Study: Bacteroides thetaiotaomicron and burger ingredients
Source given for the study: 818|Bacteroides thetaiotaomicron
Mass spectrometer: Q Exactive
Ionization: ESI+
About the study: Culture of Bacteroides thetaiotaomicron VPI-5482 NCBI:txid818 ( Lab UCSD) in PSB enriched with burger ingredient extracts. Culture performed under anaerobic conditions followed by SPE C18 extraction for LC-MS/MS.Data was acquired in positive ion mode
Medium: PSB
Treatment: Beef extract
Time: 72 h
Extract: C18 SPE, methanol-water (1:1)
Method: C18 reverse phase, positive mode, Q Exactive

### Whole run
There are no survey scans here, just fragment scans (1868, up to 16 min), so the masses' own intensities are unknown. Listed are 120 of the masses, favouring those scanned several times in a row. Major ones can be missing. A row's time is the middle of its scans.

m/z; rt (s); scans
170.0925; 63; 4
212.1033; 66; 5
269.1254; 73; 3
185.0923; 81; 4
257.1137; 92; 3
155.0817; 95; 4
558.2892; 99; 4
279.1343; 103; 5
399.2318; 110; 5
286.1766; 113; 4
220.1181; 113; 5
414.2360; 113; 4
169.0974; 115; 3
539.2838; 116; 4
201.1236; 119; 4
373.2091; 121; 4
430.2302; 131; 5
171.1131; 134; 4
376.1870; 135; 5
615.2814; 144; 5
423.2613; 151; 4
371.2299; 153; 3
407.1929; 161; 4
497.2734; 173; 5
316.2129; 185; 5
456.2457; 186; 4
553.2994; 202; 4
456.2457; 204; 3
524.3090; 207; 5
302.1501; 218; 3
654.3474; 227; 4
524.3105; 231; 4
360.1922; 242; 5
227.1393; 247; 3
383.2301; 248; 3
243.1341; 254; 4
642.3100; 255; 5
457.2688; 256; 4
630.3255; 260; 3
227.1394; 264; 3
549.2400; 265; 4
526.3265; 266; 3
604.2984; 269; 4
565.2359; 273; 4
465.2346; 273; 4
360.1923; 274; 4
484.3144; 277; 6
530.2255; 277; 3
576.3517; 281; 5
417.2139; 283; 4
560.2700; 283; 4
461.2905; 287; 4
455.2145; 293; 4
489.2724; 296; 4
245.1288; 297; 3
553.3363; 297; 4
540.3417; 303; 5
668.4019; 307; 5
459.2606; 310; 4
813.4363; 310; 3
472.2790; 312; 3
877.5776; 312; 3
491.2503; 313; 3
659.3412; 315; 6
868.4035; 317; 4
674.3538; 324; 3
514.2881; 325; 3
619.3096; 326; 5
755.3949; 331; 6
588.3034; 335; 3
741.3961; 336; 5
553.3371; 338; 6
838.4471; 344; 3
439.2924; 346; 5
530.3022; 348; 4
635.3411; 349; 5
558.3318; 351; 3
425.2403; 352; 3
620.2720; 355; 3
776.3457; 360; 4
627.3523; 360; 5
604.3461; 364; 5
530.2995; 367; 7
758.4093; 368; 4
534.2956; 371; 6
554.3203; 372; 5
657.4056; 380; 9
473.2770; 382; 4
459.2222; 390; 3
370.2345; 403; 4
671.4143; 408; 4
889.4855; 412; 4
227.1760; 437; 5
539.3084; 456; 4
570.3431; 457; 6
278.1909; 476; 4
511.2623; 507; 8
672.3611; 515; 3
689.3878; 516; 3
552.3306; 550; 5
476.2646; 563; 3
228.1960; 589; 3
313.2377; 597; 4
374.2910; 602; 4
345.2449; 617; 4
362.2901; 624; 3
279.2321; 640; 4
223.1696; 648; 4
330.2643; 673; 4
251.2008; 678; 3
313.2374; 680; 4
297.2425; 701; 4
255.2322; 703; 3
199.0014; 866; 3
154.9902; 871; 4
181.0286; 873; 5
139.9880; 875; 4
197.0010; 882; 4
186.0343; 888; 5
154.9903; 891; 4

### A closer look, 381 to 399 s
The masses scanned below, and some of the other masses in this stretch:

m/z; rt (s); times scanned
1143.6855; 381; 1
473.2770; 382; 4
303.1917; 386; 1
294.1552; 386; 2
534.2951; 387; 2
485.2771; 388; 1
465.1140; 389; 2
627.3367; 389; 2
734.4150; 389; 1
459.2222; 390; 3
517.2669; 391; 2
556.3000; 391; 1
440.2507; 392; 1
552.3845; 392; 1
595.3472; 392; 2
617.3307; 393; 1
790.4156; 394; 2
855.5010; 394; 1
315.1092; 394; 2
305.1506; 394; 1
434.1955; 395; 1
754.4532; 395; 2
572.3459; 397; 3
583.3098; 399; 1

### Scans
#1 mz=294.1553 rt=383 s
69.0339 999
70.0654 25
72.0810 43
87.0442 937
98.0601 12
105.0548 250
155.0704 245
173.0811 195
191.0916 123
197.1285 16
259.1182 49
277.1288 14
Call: [M+NH4]+ of C12H20O7, probably 3R-[3R-(3R-Hydroxybutyryloxy)-butyryloxy)buteric acid, CC(O)CC(=O)OC(C)CC(=O)OC(C)CC(=O)O. Confidence 0.71.
Assigned peaks: 69.0339 C4H5O+; 87.0442 C4H7O2+; 105.0548 C4H9O3+ (loss of C8H15NO4); 155.0704 C8H11O3+; 173.0811 C8H13O4+ (loss of C4H11NO3); 191.0916 C8H15O5+ (loss of C4H9NO2); 259.1182 C12H19O6+ (loss of H2O + NH3)
Candidates for C12H20O7 [M+NH4]+, with the chance of each: 0.71 3R-[3R-(3R-Hydroxybutyryloxy)-butyryloxy)buteric acid, CC(O)CC(=O)OC(C)CC(=O)OC(C)CC(=O)O; 0.04 2-[3-(4-hydroxybutanoyloxy)butanoyloxy]butanoic acid, CCC(OC(=O)CC(C)OC(=O)CCCO)C(=O)O; 0.25 not listed

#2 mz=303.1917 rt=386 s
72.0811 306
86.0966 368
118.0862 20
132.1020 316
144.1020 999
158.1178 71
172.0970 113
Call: Ion C14H27N2O5+, likely [M+H]+ of C14H26N2O5; structure open. Confidence 0.98.
Assigned peaks: 72.0811 C4H10N+; 86.0966 C5H12N+; 132.1020 C6H14NO2+ (loss of C8H13NO3); 144.1020 C7H14NO2+ (loss of C7H13NO3); 158.1178 C8H16NO2+ (loss of C6H11NO3); 172.0970 C8H14NO3+ (loss of C6H13NO2)

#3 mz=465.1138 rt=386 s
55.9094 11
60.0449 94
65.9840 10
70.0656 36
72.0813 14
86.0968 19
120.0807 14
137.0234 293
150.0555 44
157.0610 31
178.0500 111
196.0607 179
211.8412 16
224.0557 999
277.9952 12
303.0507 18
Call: Tentatively 2,3-dihydroxy-N-benzoylserine dimer, O=C(NC(COC(=O)C(CO)NC(=O)c1cccc(O)c1O)C(=O)O)c1cccc(O)c1O (C20H20N2O11, [M+H]+). Confidence 0.57.
Assigned peaks: 60.0449 C2H6NO+; 137.0234 C7H5O3+; 150.0555 C8H8NO2+; 178.0500 C9H8NO3+; 196.0607 C9H10NO4+; 224.0557 C10H10NO5+
Candidates for C20H20N2O11 [M+H]+, with the chance of each: 0.57 2,3-dihydroxy-N-benzoylserine dimer, O=C(NC(COC(=O)C(CO)NC(=O)c1cccc(O)c1O)C(=O)O)c1cccc(O)c1O; 0.43 not listed

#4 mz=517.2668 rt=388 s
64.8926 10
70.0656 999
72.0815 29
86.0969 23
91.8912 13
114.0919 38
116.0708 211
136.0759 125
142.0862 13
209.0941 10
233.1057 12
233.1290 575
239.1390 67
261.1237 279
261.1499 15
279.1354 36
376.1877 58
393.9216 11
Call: Tentative composition C26H37N4O7+. Another ion of the same compound would help confirm this. Confidence 0.66.
Assigned peaks: 70.0656 C4H8N+; 116.0708 C5H10NO2+; 136.0759 C8H10NO+; 233.1290 C13H17N2O2+; 239.1390 C12H19N2O3+; 261.1237 C14H17N2O3+; 376.1877 C19H26N3O5+ (loss of C7H11NO2)

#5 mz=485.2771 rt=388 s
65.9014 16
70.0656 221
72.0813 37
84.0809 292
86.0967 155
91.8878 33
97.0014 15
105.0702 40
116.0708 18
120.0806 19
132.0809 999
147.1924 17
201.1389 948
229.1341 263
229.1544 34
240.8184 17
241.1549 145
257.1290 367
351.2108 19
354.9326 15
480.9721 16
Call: Ion formula C26H37N4O5+; adduct and structure open. Confidence 0.92. Class: Carboxylic acids and derivatives.
Assigned peaks: 70.0656 C4H8N+; 84.0809 C5H10N+; 86.0967 C5H12N+; 105.0702 C8H9+; 132.0809 C9H10N+; 201.1389 C13H17N2+; 229.1341 C14H17N2O+; 241.1549 C12H21N2O3+; 257.1290 C15H17N2O2+

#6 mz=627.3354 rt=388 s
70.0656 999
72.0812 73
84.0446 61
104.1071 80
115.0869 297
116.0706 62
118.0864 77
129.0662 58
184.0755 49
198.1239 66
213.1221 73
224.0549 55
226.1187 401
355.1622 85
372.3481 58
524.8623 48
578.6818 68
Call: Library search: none. No formula scored well. Small ions: 129.0662 C5H9N2O2+, 118.0864 C5H12NO2+, 116.0706 C5H10NO2+, 115.0869 C5H11N2O+, 104.1071 C5H14NO+, 84.0446 C4H6NO+, 72.0812 C4H10N+, 70.0656 C4H8N+. Possible markers: 70.0656 (proline immonium).

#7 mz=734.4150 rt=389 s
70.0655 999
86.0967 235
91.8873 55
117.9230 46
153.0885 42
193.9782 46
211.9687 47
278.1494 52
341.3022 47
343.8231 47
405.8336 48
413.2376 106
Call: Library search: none. No formula scored well. Small ions: 86.0967 C5H12N+, 70.0655 C4H8N+. Possible markers: 86.0967 (leucine or isoleucine immonium), 70.0655 (proline immonium).

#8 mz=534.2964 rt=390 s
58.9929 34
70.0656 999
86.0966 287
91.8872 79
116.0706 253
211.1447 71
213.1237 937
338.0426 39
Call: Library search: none. Ranked ion formulas (unconfirmed): C31H40N3O5+ 0.38. Small ions: 116.0706 C5H10NO2+, 86.0966 C5H12N+, 70.0656 C4H8N+. Possible markers: 86.0966 (leucine or isoleucine immonium), 70.0656 (proline immonium).

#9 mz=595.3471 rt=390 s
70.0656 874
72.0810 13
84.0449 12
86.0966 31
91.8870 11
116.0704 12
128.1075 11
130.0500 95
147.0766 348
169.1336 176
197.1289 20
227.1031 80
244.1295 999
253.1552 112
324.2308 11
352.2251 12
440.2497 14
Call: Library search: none. Ranked ion formulas (unconfirmed): C31H48N4NaO6+ 0.08. Small ions: 169.1336 C9H17N2O+, 147.0766 C5H11N2O3+, 130.0500 C5H8NO3+, 70.0656 C4H8N+. Possible markers: 70.0656 (proline immonium).

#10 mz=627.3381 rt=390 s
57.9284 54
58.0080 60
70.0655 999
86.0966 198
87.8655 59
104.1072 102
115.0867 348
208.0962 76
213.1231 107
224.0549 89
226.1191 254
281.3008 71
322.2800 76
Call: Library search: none. No formula scored well. Small ions: 115.0867 C5H11N2O+, 104.1072 C5H14NO+, 86.0966 C5H12N+, 70.0655 C4H8N+. Possible markers: 86.0966 (leucine or isoleucine immonium), 70.0655 (proline immonium).

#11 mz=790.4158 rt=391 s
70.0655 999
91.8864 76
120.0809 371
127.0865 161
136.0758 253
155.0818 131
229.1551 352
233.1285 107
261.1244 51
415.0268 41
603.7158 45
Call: [M+H]+ of C41H55N7O9; a weak lead is CCC(C)C(NC(=O)C1CCCN1C(=O)CNC(=O)C1CCCN1C(=O)C(Cc1ccccc1)NC(=O)C1CCCN1C(=O)C(N)Cc1ccc(O)cc1)C(=O)O or something close to it. Confidence 0.68.
Assigned peaks: 70.0655 C4H8N+; 120.0809 C8H10N+; 127.0865 C6H11N2O+; 136.0758 C8H10NO+; 155.0818 C7H11N2O2+; 229.1551 C11H21N2O3+; 233.1285 C13H17N2O2+; 261.1244 C14H17N2O3+

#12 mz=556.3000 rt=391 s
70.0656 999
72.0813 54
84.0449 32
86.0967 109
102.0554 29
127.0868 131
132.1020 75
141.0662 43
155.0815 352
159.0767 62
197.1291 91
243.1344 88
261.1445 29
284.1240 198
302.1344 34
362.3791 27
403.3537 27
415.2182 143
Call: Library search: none. No formula scored well. Small ions: 159.0767 C6H11N2O3+, 155.0815 C7H11N2O2+, 132.1020 C6H14NO2+, 127.0868 C6H11N2O+, 86.0967 C5H12N+, 72.0813 C4H10N+, 70.0656 C4H8N+. Possible markers: 70.0656 (proline immonium).

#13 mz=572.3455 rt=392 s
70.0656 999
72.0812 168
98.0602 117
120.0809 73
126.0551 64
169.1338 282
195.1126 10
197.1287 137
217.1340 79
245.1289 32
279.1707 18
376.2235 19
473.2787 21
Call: [M+H]+ of C30H45N5O6; a weak lead is CC(C)CC(NC(=O)C(Cc1ccccc1)NC(=O)C1CCCN1C(=O)C1CCCN1C(=O)C(N)C(C)C)C(=O)O or something close to it. Confidence 0.52. Class: Polypeptides.
Assigned peaks: 70.0656 C4H8N+; 72.0812 C4H10N+; 98.0602 C5H8NO+; 120.0809 C8H10N+; 126.0551 C6H8NO2+; 169.1338 C9H17N2O+; 197.1287 C10H17N2O2+; 217.1340 C13H17N2O+
Candidates for C30H45N5O6 [M+H]+, with the chance of each: 0.24 CC(C)CC(NC(=O)C(Cc1ccccc1)NC(=O)C1CCCN1C(=O)C1CCCN1C(=O)C(N)C(C)C)C(=O)O; 0.06 CCC(C)C(NC(=O)C(Cc1ccccc1)NC(=O)C1CCCN1C(=O)C1CCCN1C(=O)C(N)C(C)C)C(=O)O (in silico); 0.70 not listed

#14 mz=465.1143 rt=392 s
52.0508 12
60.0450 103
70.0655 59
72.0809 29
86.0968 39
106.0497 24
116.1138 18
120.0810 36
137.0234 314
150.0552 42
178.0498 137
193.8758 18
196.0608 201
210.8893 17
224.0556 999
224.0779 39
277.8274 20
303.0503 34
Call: Tentatively 2,3-dihydroxy-N-benzoylserine dimer, O=C(NC(COC(=O)C(CO)NC(=O)c1cccc(O)c1O)C(=O)O)c1cccc(O)c1O (C20H20N2O11, [M+H]+). Confidence 0.56.
Assigned peaks: 60.0450 C2H6NO+; 70.0655 C4H8N+; 137.0234 C7H5O3+; 150.0552 C8H8NO2+; 178.0498 C9H8NO3+; 196.0608 C9H10NO4+; 224.0556 C10H10NO5+
Candidates for C20H20N2O11 [M+H]+, with the chance of each: 0.56 2,3-dihydroxy-N-benzoylserine dimer, O=C(NC(COC(=O)C(CO)NC(=O)c1cccc(O)c1O)C(=O)O)c1cccc(O)c1O; 0.44 not listed

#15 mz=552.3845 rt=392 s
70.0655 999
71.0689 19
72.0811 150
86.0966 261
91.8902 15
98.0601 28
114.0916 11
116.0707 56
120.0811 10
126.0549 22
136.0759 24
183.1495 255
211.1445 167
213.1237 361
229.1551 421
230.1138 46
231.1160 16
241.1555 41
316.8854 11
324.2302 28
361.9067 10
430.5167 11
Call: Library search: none. No formula scored well. Small ions: 116.0707 C5H10NO2+, 86.0966 C5H12N+, 72.0811 C4H10N+, 70.0655 C4H8N+. Possible markers: 86.0966 (leucine or isoleucine immonium), 70.0655 (proline immonium).

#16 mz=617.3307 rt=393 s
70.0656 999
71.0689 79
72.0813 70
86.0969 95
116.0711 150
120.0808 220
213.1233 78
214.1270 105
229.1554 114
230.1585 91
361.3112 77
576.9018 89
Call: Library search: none. No formula scored well. Small ions: 120.0808 C8H10N+, 116.0711 C5H10NO2+, 86.0969 C5H12N+, 72.0813 C4H10N+, 70.0656 C4H8N+. Possible markers: 120.0808 (phenylalanine immonium), 70.0656 (proline immonium).

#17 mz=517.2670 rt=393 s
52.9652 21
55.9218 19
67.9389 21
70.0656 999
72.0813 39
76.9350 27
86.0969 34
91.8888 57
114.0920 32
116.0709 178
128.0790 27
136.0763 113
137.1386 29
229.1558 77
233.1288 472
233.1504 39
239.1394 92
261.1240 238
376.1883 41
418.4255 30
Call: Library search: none. No formula scored well. Small ions: 136.0763 C8H10NO+, 116.0709 C5H10NO2+, 70.0656 C4H8N+. Possible markers: 70.0656 (proline immonium).

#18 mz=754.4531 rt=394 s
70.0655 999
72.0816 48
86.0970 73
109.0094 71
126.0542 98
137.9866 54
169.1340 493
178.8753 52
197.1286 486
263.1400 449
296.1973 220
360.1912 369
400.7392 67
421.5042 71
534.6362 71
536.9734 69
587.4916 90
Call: Ion C39H60N7O8+, likely [M+H]+ of C39H59N7O8; structure open. Confidence 0.97. Class: Polypeptides.
Assigned peaks: 70.0655 C4H8N+; 72.0816 C4H10N+; 86.0970 C5H12N+; 126.0542 C6H8NO2+; 169.1340 C9H17N2O+; 197.1286 C10H17N2O2+; 263.1400 C14H19N2O3+; 296.1973 C15H26N3O3+; 360.1912 C19H26N3O4+
Candidates for C39H59N7O8 [M+H]+, with the chance of each: 0.08 CC(C)C(NC(=O)C1CCCN1)C(=O)NC(C(=O)NC(C(=O)N1CCCC1C(=O)N1CCCC1C(=O)NC(Cc1ccccc1)C(=O)O)C(C)C)C(C)C (in silico); 0.04 CC(C)C(N)C(=O)N1CCCC1C(=O)NC(C(=O)NC(C(=O)N1CCCC1C(=O)N1CCCC1C(=O)NC(Cc1ccccc1)C(=O)O)C(C)C)C(C)C (in silico); 0.88 not listed

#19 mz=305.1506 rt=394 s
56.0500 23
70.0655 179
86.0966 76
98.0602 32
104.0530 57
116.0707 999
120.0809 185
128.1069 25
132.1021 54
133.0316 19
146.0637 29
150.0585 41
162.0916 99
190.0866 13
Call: Likely CC(=O)NC(Cc1ccccc1)C(=O)N1CCCC1C(=O)O or a close isomer (C16H20N2O4, [M+H]+). Confidence 0.74. Class: Carboxylic acids and derivatives.
Assigned peaks: 70.0655 C4H8N+; 86.0966 C5H12N+; 116.0707 C5H10NO2+ (loss of C11H11NO2); 120.0809 C8H10N+ (loss of C8H11NO4); 132.1021 C6H14NO2+ (loss of C10H7NO2); 162.0916 C10H12NO+ (loss of C6H9NO3)

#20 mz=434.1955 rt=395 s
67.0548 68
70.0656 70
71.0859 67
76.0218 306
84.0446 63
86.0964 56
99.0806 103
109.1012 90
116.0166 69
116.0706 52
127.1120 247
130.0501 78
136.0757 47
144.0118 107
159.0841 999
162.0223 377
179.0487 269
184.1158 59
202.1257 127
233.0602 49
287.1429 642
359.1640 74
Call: Ion C18H32N3O7S+, likely [M+H]+ of C18H31N3O7S; structure open. Confidence 0.98. Class: Carboxylic acids and derivatives.
Assigned peaks: 67.0548 C5H7+; 70.0656 C4H8N+; 71.0859 C5H11+; 76.0218 C2H6NS+; 84.0446 C4H6NO+; 86.0964 C5H12N+; 99.0806 C6H11O+; 109.1012 C8H13+; 116.0166 C4H6NOS+; 116.0706 C5H10NO2+; 127.1120 C8H15O+; 130.0501 C5H8NO3+; 136.0757 C8H10NO+; 144.0118 C5H6NO2S+; 159.0841 C8H15OS+; 162.0223 C5H8NO3S+; 184.1158 C10H18NS+; 202.1257 C10H20NOS+; 287.1429 C13H23N2O3S+ (loss of C5H9NO4); 359.1640 C16H27N2O5S+ (loss of C2H5NO2)
Candidates for C18H31N3O7S [M+H]+, with the chance of each: 0.21 CCCCCC(=O)CCSCC(NC(=O)CCC(N)C(=O)O)C(=O)NCC(=O)O (in silico); 0.79 not listed

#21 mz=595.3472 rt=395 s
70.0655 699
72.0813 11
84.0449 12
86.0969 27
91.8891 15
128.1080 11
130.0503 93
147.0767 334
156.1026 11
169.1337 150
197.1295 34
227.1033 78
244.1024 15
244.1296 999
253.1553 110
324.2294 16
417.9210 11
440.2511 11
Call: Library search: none. No formula scored well. Small ions: 169.1337 C9H17N2O+, 147.0767 C5H11N2O3+, 130.0503 C5H8NO3+, 70.0655 C4H8N+. Possible markers: 70.0655 (proline immonium).

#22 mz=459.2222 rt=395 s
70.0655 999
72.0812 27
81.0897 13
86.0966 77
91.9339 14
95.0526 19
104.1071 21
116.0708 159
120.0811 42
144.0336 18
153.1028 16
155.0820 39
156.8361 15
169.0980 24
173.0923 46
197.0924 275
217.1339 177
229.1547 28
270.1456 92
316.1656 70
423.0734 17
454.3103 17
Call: Ion C23H31N4O6+, likely [M+H]+ of C23H30N4O6; structure open. Confidence 0.97. Class: Polypeptides.
Assigned peaks: 70.0655 C4H8N+; 86.0966 C5H12N+; 116.0708 C5H10NO2+; 120.0811 C8H10N+; 173.0923 C7H13N2O3+; 197.0924 C9H13N2O3+; 217.1339 C13H17N2O+; 270.1456 C12H20N3O4+ (loss of C11H11NO2); 316.1656 C17H22N3O3+ (loss of C6H9NO3)
Candidates for C23H30N4O6 [M+H]+, with the chance of each: 0.22 CC(=O)NCC(=O)N1CCCC1C(=O)NC(Cc1ccccc1)C(=O)N1CCCC1C(=O)O (in silico); 0.78 not listed

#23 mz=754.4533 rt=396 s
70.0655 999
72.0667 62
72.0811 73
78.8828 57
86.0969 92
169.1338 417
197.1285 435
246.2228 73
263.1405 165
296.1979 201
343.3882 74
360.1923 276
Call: Ion formula C39H60N7O8+; adduct and structure open. Confidence 0.93. Class: Polypeptides. A better scan would help confirm this.
Assigned peaks: 70.0655 C4H8N+; 72.0811 C4H10N+; 86.0969 C5H12N+; 169.1338 C9H17N2O+; 197.1285 C10H17N2O2+; 246.2228 C17H28N+; 263.1405 C14H19N2O3+; 296.1979 C15H26N3O3+

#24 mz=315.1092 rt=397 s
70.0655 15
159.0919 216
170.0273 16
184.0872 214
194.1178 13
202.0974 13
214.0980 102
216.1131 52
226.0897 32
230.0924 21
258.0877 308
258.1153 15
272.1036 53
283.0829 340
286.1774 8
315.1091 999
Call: Ion C15H15N4O4+, likely [M+H]+ of C15H14N4O4; structure open. Confidence 0.97. Class: Pteridines and derivatives.
Assigned peaks: 70.0655 C4H8N+; 159.0919 C10H11N2+ (loss of C5H4N2O4); 184.0872 C11H10N3+ (loss of C4H5NO4); 214.0980 C12H12N3O+ (loss of C3H3NO3); 216.1131 C12H14N3O+ (loss of C3HNO3); 230.0924 C12H12N3O2+ (loss of C3H3NO2); 258.0877 C13H12N3O3+ (loss of C2H3NO); 272.1036 C14H14N3O3+ (loss of HNCO); 283.0829 C14H11N4O3+ (loss of CH4O); 315.1091 C15H15N4O4+ precursor

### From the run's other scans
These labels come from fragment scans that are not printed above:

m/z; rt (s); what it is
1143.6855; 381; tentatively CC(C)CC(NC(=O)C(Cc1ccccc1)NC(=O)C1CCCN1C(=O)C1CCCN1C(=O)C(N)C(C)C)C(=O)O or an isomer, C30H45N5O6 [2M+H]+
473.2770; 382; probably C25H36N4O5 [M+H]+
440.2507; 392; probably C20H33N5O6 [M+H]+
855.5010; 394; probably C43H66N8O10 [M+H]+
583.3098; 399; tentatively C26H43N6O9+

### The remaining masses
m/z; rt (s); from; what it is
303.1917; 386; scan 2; probably C14H26N2O5 [M+H]+
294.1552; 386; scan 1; likely 3R-[3R-(3R-Hydroxybutyryloxy)-butyryloxy)buteric acid, C12H20O7 [M+NH4]+
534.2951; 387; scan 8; unknown
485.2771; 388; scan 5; C26H37N4O5+
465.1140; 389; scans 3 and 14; tentatively 2,3-dihydroxy-N-benzoylserine dimer, C20H20N2O11 [M+H]+
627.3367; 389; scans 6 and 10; unknown
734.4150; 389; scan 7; unknown
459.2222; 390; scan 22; probably C23H30N4O6 [M+H]+
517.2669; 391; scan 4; tentatively C26H37N4O7+
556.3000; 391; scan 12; unknown
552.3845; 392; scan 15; unknown
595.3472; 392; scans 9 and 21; unknown
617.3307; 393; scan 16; unknown
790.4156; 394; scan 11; tentatively CCC(C)C(NC(=O)C1CCCN1C(=O)CNC(=O)C1CCCN1C(=O)C(Cc1ccccc1)NC(=O)C1CCCN1C(=O)C(N)Cc1ccc(O)cc1)C(=O)O or an isomer, C41H55N7O9 [M+H]+
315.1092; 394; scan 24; probably C15H14N4O4 [M+H]+
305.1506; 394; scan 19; likely CC(=O)NC(Cc1ccccc1)C(=O)N1CCCC1C(=O)O or an isomer, C16H20N2O4 [M+H]+
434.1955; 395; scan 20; probably C18H31N3O7S [M+H]+
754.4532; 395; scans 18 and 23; probably C39H59N7O8 [M+H]+
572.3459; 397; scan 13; tentatively CC(C)CC(NC(=O)C(Cc1ccccc1)NC(=O)C1CCCN1C(=O)C1CCCN1C(=O)C(N)C(C)C)C(=O)O or an isomer, C30H45N5O6 [M+H]+